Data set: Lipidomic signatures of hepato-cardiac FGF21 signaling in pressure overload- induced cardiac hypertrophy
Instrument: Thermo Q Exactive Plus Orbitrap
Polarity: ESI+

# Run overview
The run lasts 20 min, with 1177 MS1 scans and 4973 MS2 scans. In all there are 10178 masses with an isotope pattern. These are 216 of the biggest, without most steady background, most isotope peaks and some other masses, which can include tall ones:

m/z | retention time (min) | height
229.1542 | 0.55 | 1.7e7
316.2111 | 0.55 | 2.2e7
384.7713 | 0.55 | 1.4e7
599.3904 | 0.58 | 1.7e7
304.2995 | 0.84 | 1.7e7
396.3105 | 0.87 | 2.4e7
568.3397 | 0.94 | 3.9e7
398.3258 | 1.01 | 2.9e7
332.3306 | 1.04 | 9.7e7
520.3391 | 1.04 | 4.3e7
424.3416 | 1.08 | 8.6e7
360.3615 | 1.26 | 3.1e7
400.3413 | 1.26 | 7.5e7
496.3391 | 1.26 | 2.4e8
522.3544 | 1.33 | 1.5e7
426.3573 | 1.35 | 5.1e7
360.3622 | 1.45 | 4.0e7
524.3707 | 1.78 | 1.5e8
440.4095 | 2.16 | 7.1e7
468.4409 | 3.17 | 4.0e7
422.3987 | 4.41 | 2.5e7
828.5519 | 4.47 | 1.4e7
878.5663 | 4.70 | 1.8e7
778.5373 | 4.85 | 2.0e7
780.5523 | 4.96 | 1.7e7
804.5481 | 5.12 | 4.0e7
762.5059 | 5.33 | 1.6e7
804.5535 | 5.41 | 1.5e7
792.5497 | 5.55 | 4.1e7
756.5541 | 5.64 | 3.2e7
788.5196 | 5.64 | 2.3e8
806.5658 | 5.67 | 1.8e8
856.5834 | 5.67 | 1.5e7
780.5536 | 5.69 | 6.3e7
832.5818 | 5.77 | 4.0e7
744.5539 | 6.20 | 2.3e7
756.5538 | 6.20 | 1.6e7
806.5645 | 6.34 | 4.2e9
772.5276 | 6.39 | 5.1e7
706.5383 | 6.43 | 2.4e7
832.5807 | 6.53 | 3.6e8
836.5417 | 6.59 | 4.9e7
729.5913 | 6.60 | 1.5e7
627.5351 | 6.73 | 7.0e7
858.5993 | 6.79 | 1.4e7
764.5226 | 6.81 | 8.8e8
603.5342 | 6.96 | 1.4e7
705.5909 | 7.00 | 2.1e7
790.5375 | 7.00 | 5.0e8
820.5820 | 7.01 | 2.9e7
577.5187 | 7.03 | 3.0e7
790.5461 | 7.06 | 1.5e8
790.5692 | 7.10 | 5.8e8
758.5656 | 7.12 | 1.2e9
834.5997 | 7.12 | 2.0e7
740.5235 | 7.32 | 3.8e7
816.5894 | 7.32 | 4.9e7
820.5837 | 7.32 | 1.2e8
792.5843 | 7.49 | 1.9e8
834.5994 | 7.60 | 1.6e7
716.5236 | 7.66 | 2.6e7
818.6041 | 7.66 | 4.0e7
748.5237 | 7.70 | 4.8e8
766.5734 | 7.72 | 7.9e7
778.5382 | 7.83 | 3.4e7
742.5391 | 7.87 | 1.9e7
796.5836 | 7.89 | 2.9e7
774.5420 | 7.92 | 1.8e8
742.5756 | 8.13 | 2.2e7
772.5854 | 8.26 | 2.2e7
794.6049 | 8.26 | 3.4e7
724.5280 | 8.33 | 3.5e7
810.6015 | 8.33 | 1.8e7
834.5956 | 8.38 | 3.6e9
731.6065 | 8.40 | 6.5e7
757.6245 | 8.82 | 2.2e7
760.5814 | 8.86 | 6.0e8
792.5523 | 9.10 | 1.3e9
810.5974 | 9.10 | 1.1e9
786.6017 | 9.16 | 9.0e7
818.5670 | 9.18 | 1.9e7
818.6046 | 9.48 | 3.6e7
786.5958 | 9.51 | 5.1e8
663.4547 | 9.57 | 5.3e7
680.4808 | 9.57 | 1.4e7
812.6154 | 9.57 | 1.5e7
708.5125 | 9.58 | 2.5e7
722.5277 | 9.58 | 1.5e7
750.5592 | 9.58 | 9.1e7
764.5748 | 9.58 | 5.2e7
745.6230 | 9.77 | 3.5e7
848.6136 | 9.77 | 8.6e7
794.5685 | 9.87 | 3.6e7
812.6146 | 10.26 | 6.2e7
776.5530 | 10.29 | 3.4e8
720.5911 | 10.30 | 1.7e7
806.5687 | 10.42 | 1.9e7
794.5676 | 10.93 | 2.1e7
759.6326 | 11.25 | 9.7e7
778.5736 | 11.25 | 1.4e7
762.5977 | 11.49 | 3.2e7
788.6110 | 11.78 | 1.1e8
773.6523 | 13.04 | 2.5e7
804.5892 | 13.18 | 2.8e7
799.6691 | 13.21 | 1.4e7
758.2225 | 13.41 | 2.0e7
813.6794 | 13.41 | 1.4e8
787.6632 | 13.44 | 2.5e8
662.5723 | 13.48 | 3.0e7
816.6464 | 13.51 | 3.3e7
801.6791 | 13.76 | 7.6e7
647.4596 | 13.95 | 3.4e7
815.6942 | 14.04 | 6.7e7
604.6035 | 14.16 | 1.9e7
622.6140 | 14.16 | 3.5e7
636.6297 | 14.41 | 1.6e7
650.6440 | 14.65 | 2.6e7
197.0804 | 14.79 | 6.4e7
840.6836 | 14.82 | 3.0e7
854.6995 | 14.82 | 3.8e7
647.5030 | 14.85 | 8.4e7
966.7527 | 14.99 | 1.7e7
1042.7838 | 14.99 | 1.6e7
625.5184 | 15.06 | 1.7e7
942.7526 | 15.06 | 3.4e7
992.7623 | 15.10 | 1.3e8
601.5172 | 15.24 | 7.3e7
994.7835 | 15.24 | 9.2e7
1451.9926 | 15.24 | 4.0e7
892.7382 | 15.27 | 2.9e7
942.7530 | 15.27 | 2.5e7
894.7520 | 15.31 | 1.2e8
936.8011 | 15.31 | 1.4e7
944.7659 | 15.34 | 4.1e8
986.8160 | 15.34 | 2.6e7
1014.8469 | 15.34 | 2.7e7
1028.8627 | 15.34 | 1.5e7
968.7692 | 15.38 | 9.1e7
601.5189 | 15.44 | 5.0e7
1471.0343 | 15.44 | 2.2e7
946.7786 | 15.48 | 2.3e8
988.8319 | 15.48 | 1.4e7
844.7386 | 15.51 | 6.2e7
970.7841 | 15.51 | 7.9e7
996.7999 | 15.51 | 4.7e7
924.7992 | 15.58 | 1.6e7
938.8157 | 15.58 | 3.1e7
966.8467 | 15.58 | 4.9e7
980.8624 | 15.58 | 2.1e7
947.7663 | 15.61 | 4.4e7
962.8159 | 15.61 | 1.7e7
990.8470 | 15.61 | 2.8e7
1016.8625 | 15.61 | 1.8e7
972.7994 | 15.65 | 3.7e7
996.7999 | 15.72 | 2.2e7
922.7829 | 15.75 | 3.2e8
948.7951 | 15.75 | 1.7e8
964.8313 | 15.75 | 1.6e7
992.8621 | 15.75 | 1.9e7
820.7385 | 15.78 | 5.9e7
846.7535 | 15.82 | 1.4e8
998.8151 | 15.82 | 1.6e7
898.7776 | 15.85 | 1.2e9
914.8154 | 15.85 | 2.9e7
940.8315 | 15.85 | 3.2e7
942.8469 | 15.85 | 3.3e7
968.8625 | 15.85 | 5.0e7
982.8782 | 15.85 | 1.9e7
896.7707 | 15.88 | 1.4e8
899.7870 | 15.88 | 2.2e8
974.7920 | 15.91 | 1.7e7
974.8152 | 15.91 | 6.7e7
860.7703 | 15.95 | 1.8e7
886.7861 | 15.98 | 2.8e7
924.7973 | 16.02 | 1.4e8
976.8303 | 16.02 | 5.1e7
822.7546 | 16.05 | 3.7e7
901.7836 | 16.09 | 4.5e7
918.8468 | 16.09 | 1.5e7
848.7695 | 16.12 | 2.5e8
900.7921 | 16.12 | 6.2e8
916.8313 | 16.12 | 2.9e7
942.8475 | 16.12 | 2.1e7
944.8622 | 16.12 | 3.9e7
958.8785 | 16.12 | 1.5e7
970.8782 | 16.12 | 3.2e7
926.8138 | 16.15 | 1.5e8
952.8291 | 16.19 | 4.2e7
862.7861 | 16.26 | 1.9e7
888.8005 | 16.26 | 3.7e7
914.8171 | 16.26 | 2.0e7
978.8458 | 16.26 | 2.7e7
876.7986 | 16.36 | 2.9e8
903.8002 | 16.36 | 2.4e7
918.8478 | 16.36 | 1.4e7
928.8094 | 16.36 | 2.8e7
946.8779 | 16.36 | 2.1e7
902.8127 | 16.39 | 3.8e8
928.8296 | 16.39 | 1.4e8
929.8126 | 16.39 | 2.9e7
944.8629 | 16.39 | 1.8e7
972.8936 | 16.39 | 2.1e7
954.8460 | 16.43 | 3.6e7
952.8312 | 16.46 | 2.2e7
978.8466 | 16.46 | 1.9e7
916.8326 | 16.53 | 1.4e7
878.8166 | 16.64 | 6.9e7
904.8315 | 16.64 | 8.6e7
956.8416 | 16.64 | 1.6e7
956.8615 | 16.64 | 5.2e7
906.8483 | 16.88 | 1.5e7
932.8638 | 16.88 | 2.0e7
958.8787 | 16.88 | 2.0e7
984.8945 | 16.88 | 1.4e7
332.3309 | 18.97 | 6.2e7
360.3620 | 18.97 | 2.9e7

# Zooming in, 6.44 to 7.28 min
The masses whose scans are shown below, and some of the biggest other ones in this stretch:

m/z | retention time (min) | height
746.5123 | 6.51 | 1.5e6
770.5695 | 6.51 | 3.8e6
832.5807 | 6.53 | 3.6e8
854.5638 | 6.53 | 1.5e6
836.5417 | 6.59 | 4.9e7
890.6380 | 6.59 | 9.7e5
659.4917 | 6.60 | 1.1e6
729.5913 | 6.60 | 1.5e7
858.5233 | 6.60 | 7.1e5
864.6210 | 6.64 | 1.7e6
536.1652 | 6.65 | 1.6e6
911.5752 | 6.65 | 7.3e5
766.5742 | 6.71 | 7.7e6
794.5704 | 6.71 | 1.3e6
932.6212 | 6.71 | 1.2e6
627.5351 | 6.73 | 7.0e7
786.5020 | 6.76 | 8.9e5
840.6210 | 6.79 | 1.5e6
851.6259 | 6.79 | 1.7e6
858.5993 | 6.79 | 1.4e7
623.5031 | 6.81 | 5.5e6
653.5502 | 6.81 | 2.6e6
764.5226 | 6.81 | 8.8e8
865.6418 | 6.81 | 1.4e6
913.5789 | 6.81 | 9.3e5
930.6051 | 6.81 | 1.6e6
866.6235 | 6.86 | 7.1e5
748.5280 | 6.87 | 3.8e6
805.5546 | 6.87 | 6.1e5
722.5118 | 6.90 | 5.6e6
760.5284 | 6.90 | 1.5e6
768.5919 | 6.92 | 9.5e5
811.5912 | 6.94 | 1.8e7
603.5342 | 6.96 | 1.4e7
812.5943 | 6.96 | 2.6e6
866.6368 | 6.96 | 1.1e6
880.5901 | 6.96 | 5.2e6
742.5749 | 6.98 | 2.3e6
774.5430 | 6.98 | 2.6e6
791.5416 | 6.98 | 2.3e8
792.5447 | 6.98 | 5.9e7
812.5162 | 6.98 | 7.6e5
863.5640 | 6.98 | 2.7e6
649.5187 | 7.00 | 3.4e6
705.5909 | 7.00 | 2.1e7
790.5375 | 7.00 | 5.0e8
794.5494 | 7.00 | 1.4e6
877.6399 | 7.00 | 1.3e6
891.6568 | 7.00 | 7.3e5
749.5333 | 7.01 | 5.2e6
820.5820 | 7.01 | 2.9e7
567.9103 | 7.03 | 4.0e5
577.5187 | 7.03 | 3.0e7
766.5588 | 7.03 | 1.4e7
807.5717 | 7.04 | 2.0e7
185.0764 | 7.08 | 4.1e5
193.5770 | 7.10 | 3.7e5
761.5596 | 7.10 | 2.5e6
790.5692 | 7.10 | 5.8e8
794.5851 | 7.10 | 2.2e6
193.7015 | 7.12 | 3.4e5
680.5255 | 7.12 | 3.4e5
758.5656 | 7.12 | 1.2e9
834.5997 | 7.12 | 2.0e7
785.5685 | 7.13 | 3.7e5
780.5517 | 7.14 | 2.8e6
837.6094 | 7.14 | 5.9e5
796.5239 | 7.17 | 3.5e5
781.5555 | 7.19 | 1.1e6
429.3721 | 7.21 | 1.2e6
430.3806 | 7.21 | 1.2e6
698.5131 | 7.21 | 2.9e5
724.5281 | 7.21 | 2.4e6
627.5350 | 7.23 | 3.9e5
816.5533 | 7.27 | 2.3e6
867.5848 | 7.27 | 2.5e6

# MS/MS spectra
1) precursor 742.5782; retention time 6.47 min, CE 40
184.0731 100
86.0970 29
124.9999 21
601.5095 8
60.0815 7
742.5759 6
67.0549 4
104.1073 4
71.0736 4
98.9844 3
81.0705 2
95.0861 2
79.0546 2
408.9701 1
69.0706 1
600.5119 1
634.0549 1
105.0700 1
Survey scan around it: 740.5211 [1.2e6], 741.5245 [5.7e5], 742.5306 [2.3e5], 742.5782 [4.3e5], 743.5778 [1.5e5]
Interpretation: ether phosphatidylcholine; PC O-34:3; C42H80NO7P; [M+H]+.
Annotated peaks:
- m/z 60.0815 C3H10N+
- m/z 67.0549 C5H7+
- m/z 86.0970 C5H12N+
- m/z 124.9999 C2H6O4P+
- m/z 184.0731 C5H15NO4P+
- m/z 742.5759 C42H81NO7P+ precursor

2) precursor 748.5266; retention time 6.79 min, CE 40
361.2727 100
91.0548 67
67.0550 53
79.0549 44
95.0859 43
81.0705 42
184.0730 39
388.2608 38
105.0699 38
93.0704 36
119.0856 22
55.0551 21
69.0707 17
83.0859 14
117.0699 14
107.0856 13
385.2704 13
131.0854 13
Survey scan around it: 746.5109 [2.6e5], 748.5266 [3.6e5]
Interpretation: The ion is C43H75NO7P+. Likely class: Glycerophospholipids.
Annotated peaks:
- m/z 55.0551 C4H7+
- m/z 67.0550 C5H7+
- m/z 69.0707 C5H9+
- m/z 79.0549 C6H7+
- m/z 81.0705 C6H9+
- m/z 83.0859 C6H11+
- m/z 91.0548 C7H7+
- m/z 93.0704 C7H9+
- m/z 95.0859 C7H11+
- m/z 105.0699 C8H9+
- m/z 107.0856 C8H11+
- m/z 117.0699 C9H9+
- m/z 119.0856 C9H11+
- m/z 131.0854 C10H11+
- m/z 184.0730 C5H15NO4P+
- m/z 385.2704 C18H42O6P+
- m/z 388.2608 C20H39NO4P+

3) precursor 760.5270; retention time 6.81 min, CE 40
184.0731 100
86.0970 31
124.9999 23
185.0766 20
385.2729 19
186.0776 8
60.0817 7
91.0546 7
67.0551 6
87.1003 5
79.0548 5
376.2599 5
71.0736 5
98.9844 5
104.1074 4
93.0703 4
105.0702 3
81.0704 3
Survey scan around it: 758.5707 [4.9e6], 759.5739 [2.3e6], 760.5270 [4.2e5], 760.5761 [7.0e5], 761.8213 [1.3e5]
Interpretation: By mass alone: 91.0546 C7H7+, 86.0970 C5H12N+, 79.0548 C6H7+, 67.0551 C5H7+, 60.0817 C3H10N+. The spectrum may be mixed.

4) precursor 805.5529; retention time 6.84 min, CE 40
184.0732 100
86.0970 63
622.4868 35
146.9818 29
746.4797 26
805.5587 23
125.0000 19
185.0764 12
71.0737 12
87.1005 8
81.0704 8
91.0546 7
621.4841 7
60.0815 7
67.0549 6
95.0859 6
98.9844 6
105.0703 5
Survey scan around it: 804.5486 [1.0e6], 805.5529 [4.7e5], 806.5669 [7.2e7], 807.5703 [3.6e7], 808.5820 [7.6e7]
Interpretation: Probably PC 38:7, C46H78NO8P, as [M+H]+. What was isolated is the M+1 isotope of that ion.

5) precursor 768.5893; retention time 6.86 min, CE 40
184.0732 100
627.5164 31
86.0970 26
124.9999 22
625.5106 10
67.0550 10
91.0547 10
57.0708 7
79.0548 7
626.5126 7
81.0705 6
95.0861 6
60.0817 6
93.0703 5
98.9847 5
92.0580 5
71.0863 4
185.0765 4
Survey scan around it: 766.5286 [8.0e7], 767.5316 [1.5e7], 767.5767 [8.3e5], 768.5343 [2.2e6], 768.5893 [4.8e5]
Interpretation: Ion formula probably C44H83NO7P+. Likely class: Glycerophospholipids. The spectrum may be mixed.
Annotated peaks:
- m/z 57.0708 C4H9+
- m/z 60.0817 C3H10N+
- m/z 67.0550 C5H7+
- m/z 71.0863 C5H11+
- m/z 79.0548 C6H7+
- m/z 81.0705 C6H9+
- m/z 86.0970 C5H12N+
- m/z 91.0547 C7H7+
- m/z 93.0703 C7H9+
- m/z 95.0861 C7H11+
- m/z 98.9847 H4O4P+
- m/z 124.9999 C2H6O4P+
- m/z 184.0732 C5H15NO4P+
- m/z 626.5126 C33H73NO7P+
- m/z 627.5164 C37H72O5P+

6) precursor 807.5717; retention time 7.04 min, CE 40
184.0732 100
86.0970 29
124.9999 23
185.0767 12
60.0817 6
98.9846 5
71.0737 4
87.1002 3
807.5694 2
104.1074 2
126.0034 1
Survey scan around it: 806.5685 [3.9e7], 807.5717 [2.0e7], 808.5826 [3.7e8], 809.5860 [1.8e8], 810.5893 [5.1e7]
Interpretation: Probably PC 38:6, C46H80NO8P, as [M+H]+. What was isolated is the M+1 isotope of that ion.

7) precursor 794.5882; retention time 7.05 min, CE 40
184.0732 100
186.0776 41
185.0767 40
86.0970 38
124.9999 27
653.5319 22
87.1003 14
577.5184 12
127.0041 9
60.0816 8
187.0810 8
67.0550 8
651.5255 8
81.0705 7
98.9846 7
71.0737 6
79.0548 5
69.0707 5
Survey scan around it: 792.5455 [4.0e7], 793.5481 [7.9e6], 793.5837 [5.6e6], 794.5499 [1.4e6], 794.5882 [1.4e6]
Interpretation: By mass alone: 86.0970 C5H12N+, 81.0705 C6H9+, 79.0548 C6H7+, 69.0707 C5H9+, 67.0550 C5H7+, 60.0816 C3H10N+. The spectrum may be mixed.

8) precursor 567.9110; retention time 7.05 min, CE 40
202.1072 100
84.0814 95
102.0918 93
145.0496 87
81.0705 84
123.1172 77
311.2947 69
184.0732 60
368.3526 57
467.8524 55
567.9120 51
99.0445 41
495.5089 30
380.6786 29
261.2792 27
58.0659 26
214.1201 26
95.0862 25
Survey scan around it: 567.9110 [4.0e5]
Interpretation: By mass alone: 123.1172 C9H15+, 95.0862 C7H11+, 84.0814 C5H10N+, 81.0705 C6H9+, 58.0659 C3H8N+.

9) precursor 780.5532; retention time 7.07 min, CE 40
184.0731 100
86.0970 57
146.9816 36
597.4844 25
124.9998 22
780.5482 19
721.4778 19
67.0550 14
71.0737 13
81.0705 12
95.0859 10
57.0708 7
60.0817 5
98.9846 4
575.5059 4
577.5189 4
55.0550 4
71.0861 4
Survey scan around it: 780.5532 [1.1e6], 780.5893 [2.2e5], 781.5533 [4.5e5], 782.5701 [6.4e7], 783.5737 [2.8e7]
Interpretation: Probably PC 36:5, C44H78NO8P, as [M+H]+.
Annotated peaks:
- m/z 57.0708 C4H9+
- m/z 60.0817 C3H10N+
- m/z 67.0550 C5H7+
- m/z 81.0705 C6H9+
- m/z 86.0970 C5H12N+
- m/z 95.0859 C7H11+
- m/z 98.9846 H4O4P+
- m/z 124.9998 C2H6O4P+
- m/z 184.0731 C5H15NO4P+
- m/z 575.5059 C37H67O4+
- m/z 577.5189 C37H69O4+
- m/z 780.5482 C44H79NO8P+ precursor

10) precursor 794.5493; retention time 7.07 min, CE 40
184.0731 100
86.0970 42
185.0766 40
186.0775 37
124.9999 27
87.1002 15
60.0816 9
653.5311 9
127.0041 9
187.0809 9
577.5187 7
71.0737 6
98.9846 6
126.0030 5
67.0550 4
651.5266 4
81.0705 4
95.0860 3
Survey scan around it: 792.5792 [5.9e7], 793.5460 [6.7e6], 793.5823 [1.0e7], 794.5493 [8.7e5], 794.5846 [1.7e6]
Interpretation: By mass alone: 86.0970 C5H12N+, 60.0816 C3H10N+. The spectrum may be mixed.

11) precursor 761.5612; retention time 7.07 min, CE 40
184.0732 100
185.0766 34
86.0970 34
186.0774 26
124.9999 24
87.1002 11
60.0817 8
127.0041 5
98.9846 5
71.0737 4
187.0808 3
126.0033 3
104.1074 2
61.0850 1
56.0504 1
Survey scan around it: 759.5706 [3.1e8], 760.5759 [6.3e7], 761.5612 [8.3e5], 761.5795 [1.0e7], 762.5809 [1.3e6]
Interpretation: By mass alone: 86.0970 C5H12N+, 60.0817 C3H10N+. The spectrum may be mixed.

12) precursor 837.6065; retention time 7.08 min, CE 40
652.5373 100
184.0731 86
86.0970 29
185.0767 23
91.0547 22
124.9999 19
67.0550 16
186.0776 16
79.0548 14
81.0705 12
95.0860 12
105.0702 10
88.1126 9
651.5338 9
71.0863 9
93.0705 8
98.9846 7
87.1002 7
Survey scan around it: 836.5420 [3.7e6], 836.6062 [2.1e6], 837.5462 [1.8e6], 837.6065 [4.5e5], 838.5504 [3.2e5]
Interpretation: Ion formula probably C47H86N2O8P+. Another ion of the same compound would help confirm this. The spectrum may be mixed.
Annotated peaks:
- m/z 67.0550 C5H7+
- m/z 71.0863 C5H11+
- m/z 79.0548 C6H7+
- m/z 81.0705 C6H9+
- m/z 86.0970 C5H12N+
- m/z 88.1126 C5H14N+
- m/z 91.0547 C7H7+
- m/z 93.0705 C7H9+
- m/z 95.0860 C7H11+
- m/z 98.9846 H4O4P+
- m/z 105.0702 C8H9+
- m/z 124.9999 C2H6O4P+
- m/z 184.0731 C5H15NO4P+

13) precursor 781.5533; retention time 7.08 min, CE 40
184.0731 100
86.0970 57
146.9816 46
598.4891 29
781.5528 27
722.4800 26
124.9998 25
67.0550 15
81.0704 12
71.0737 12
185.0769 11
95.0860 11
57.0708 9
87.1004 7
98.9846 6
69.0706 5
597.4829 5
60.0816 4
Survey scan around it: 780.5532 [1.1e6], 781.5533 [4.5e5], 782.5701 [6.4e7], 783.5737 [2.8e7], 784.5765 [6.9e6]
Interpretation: Ion formula probably C43H78N2O8P+. Another ion of the same compound would help confirm this.
Annotated peaks:
- m/z 57.0708 C4H9+
- m/z 60.0816 C3H10N+
- m/z 67.0550 C5H7+
- m/z 69.0706 C5H9+
- m/z 81.0704 C6H9+
- m/z 86.0970 C5H12N+
- m/z 95.0860 C7H11+
- m/z 98.9846 H4O4P+
- m/z 124.9998 C2H6O4P+
- m/z 184.0731 C5H15NO4P+
- m/z 722.4800 C40H69NO8P+ loss of C3H9N
- m/z 781.5528 C43H78N2O8P+ precursor

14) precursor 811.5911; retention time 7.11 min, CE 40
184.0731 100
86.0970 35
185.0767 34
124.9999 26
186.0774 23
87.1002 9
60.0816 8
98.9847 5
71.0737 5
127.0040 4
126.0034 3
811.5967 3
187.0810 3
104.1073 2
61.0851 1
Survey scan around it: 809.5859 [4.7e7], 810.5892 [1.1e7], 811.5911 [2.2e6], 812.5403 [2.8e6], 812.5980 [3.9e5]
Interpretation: By mass alone: 86.0970 C5H12N+, 60.0816 C3H10N+.

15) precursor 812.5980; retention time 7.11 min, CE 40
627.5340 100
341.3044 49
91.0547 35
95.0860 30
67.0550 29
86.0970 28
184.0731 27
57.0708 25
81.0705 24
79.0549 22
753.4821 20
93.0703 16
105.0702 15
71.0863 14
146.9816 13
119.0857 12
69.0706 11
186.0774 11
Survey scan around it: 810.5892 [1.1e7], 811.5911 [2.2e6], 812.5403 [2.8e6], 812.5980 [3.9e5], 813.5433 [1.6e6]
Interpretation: By mass alone: 119.0857 C9H11+, 105.0702 C8H9+, 95.0860 C7H11+, 93.0703 C7H9+, 91.0547 C7H7+, 86.0970 C5H12N+, 81.0705 C6H9+, 79.0549 C6H7+, 71.0863 C5H11+, 69.0706 C5H9+, 67.0550 C5H7+, 57.0708 C4H9+. The spectrum may be mixed.

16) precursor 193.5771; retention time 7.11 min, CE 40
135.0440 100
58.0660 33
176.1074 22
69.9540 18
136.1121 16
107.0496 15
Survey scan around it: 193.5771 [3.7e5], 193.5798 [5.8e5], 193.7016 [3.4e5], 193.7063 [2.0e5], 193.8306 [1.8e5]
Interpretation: No annotation. The spectrum may be mixed.

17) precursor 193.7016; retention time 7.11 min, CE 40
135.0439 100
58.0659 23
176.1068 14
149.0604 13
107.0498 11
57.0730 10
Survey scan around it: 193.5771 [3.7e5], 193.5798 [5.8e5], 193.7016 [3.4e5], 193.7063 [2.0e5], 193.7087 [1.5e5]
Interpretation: Not annotated. The spectrum may be mixed.

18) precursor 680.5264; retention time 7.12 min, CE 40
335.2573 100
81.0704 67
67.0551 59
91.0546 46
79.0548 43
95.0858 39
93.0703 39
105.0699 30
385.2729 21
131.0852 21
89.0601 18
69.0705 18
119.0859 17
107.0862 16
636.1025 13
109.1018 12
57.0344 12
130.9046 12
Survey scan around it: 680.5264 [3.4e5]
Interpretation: Ion formula probably C43H70NO5+.
Annotated peaks:
- m/z 57.0344 C3H5O+
- m/z 67.0551 C5H7+
- m/z 69.0705 C5H9+
- m/z 79.0548 C6H7+
- m/z 81.0704 C6H9+
- m/z 91.0546 C7H7+
- m/z 93.0703 C7H9+
- m/z 95.0858 C7H11+
- m/z 105.0699 C8H9+
- m/z 107.0862 C8H11+
- m/z 109.1018 C8H13+
- m/z 119.0859 C9H11+
- m/z 131.0852 C10H11+
- m/z 335.2573 C21H35O3+
- m/z 385.2729 C25H37O3+

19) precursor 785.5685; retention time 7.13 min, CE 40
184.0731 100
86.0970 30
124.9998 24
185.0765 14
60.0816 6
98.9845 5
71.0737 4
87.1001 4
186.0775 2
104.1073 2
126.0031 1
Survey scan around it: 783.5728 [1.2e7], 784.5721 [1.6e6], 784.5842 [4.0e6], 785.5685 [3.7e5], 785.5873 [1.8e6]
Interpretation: By mass alone: 86.0970 C5H12N+, 60.0816 C3H10N+. The spectrum may be mixed.

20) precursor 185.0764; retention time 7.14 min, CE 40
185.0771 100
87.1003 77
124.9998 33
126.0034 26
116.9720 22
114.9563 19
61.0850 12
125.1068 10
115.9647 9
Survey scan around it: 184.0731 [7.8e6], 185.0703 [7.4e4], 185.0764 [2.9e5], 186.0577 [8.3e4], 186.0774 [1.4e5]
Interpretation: The ion is C5H15NO4P+. What was isolated is the M+1 isotope of that ion.

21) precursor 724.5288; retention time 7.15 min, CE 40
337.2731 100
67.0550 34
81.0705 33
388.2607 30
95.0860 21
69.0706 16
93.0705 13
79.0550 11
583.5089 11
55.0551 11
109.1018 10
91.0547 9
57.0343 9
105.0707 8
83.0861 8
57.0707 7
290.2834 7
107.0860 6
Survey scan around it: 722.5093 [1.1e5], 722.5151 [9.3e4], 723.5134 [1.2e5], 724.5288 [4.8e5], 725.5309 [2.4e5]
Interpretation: Probably PE O-36:5, C41H74NO7P, as [M+H]+.
Annotated peaks:
- m/z 55.0551 C4H7+
- m/z 57.0343 C3H5O+
- m/z 57.0707 C4H9+
- m/z 67.0550 C5H7+
- m/z 69.0706 C5H9+
- m/z 79.0550 C6H7+
- m/z 81.0705 C6H9+
- m/z 83.0861 C6H11+
- m/z 91.0547 C7H7+
- m/z 93.0705 C7H9+
- m/z 95.0860 C7H11+
- m/z 105.0707 C8H9+
- m/z 107.0860 C8H11+
- m/z 109.1018 C8H13+
- m/z 290.2834 C20H36N+
- m/z 337.2731 C21H37O3+
- m/z 388.2607 C20H39NO4P+
- m/z 583.5089 C39H67O3+

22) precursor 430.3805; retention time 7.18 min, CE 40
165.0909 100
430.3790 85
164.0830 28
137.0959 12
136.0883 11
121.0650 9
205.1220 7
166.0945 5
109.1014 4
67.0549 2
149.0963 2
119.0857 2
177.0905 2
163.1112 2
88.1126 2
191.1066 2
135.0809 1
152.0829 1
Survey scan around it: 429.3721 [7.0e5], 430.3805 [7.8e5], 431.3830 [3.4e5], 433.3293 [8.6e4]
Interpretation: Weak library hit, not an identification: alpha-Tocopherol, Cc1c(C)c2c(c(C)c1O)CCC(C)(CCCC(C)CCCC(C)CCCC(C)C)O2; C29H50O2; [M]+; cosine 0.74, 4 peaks.

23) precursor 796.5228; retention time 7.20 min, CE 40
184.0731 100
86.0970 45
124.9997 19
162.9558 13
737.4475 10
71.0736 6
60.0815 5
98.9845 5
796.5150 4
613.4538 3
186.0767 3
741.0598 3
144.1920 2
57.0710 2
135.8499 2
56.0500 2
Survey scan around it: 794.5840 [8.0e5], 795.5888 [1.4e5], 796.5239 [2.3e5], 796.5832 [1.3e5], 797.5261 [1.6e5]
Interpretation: Ion formula probably C45H76NNaO7P+. Another ion of the same compound would help confirm this.
Annotated peaks:
- m/z 60.0815 C3H10N+
- m/z 86.0970 C5H12N+

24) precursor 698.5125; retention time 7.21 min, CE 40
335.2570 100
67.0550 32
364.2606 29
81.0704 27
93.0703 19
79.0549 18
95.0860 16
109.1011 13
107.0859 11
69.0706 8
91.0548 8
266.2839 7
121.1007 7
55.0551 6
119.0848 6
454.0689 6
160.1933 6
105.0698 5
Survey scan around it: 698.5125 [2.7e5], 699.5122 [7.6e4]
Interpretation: The ion is C39H73NO7P+. Likely class: Glycerophospholipids.
Annotated peaks:
- m/z 55.0551 C4H7+
- m/z 67.0550 C5H7+
- m/z 69.0706 C5H9+
- m/z 79.0549 C6H7+
- m/z 81.0704 C6H9+
- m/z 91.0548 C7H7+
- m/z 93.0703 C7H9+
- m/z 95.0860 C7H11+
- m/z 105.0698 C8H9+
- m/z 107.0859 C8H11+
- m/z 109.1011 C8H13+
- m/z 121.1007 C9H13+
- m/z 266.2839 C18H36N+
- m/z 364.2606 C18H39NO4P+

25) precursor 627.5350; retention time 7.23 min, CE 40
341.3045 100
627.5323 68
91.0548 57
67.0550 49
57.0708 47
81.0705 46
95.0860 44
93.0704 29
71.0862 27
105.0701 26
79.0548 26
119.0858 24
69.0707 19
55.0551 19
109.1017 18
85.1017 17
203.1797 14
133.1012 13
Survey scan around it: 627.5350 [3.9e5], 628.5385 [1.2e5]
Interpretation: Ion formula probably C41H71O4+.
Annotated peaks:
- m/z 55.0551 C4H7+
- m/z 57.0708 C4H9+
- m/z 67.0550 C5H7+
- m/z 69.0707 C5H9+
- m/z 71.0862 C5H11+
- m/z 79.0548 C6H7+
- m/z 81.0705 C6H9+
- m/z 85.1017 C6H13+
- m/z 91.0548 C7H7+
- m/z 93.0704 C7H9+
- m/z 95.0860 C7H11+
- m/z 105.0701 C8H9+
- m/z 109.1017 C8H13+
- m/z 119.0858 C9H11+
- m/z 133.1012 C10H13+
- m/z 203.1797 C15H23+
- m/z 341.3045 C21H41O3+
- m/z 627.5323 C41H71O4+ precursor

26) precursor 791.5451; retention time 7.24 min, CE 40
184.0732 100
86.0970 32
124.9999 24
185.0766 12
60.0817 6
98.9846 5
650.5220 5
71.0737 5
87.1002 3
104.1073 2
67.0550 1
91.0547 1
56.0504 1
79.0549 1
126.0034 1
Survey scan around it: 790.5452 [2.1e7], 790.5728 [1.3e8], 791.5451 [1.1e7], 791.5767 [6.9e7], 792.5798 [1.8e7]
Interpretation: Ion formula probably C45H77NO8P+. The spectrum may be mixed.

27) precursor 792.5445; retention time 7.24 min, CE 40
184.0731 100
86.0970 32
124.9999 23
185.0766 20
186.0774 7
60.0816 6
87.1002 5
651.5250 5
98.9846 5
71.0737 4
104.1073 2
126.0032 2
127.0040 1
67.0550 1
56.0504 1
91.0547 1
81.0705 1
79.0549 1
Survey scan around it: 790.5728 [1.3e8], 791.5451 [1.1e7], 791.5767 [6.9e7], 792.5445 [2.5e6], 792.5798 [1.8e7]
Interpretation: Ion formula probably C45H77NO8P+. The spectrum may be mixed.

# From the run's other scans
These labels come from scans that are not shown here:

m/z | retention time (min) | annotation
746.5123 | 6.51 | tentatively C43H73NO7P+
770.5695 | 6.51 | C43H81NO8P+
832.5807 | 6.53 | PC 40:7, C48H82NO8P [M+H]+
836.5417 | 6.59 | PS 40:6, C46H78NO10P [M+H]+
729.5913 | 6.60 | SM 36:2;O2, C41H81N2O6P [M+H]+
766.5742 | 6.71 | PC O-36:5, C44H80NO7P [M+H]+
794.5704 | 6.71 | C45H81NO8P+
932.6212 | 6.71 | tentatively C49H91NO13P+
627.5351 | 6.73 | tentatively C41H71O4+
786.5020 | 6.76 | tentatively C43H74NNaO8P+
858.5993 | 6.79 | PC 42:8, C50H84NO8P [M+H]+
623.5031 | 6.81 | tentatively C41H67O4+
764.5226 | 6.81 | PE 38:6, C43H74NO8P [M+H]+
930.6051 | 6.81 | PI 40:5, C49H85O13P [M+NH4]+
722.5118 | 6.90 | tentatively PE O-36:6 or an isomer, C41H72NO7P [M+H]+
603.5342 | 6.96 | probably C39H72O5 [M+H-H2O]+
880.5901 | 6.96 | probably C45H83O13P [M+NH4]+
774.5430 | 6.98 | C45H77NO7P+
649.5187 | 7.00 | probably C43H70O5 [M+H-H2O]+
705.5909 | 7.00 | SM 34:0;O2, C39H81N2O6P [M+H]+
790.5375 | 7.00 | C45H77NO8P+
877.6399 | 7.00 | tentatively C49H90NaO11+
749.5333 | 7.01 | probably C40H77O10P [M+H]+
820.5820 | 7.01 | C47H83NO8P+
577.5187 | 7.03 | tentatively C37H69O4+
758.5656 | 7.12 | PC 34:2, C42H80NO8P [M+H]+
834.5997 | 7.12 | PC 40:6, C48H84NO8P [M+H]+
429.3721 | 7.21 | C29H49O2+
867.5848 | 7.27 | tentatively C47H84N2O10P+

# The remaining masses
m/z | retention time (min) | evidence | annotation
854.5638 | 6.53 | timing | probably [M+Na]+ of the molecule that gives 832.5807 (PC 40:7)
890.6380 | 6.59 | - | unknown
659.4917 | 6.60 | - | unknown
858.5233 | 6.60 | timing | probably [M+Na]+ of the molecule that gives 836.5417 (PS 40:6)
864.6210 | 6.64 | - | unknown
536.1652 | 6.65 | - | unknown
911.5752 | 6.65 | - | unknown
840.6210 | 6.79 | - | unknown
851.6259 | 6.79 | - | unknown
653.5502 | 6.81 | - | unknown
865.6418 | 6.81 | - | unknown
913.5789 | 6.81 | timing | probably [M+H]+ of the molecule that gives 930.6051 (PI 40:5)
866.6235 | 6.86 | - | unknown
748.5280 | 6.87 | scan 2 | C43H75NO7P+
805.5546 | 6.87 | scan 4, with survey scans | probably an isotope peak of 804.5502
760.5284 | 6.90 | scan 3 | unknown
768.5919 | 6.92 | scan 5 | tentatively C44H83NO7P+ (the spectrum may be mixed)
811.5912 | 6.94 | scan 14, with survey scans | probably an isotope peak of 808.5823
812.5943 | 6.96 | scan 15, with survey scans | probably an isotope peak of 808.5823
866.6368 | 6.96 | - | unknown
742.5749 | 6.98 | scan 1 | PC O-34:3, C42H80NO7P [M+H]+
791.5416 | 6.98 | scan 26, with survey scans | probably an isotope peak of 790.5375
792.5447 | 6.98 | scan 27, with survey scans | probably an isotope peak of 790.5375
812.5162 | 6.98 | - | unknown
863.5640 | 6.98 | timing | probably [M+H]+ of the molecule that gives 880.5901 (C45H83O13P)
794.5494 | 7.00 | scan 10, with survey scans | probably an isotope peak of 790.5375
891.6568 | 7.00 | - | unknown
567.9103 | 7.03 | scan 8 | unknown
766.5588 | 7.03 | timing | probably [M+NH4]+ of the molecule that gives 749.5333 (C40H77O10P)
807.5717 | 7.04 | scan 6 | perhaps an isotope peak of C46H81NO8P+
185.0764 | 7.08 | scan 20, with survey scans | probably an isotope peak of 184.0731
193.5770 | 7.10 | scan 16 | unknown
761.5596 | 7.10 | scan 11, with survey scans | probably an isotope peak of 758.5656
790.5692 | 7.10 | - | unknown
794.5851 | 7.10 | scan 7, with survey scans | probably an isotope peak of 790.5692
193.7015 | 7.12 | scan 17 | unknown
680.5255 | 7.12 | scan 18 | tentatively C43H70NO5+
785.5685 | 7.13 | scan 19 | unknown
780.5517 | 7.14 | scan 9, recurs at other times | likely PC 36:5, C44H78NO8P [M+H]+ (perhaps background, or a peak's tail)
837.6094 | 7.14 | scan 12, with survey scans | probably an isotope peak of 834.5997, and not the ion that its scan alone suggests
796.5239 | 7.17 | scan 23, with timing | tentatively C45H76NNaO7P+, though it may just be [M+K]+ of the molecule that gives 758.5656 (PC 34:2)
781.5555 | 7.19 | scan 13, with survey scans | probably an isotope peak of 780.5517, and not the ion that its scan alone suggests
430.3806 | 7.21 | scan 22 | unknown
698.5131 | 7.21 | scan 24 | C39H73NO7P+
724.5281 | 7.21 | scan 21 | likely PE O-36:5, C41H74NO7P [M+H]+
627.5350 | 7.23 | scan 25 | tentatively C41H71O4+
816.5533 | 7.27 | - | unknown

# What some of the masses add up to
- At 6.53 min, 2 masses probably come from one molecule, PC 40:7 (C48H82NO8P): 832.5807 [M+H]+ and 854.5638 [M+Na]+.
- At 6.59 min, 2 masses probably come from one molecule, PS 40:6 (C46H78NO10P): 836.5417 [M+H]+ and 858.5233 [M+Na]+.
- At 6.81 min, 2 masses probably come from one molecule, PI 40:5 (C49H85O13P): 930.6051 [M+NH4]+ and 913.5789 [M+H]+.
- At 6.96 min, 2 masses probably come from one molecule, C45H83O13P: 880.5901 [M+NH4]+ and 863.5640 [M+H]+.
- At 7.01 min, 2 masses probably come from one molecule, C40H77O10P: 749.5333 [M+H]+ and 766.5588 [M+NH4]+.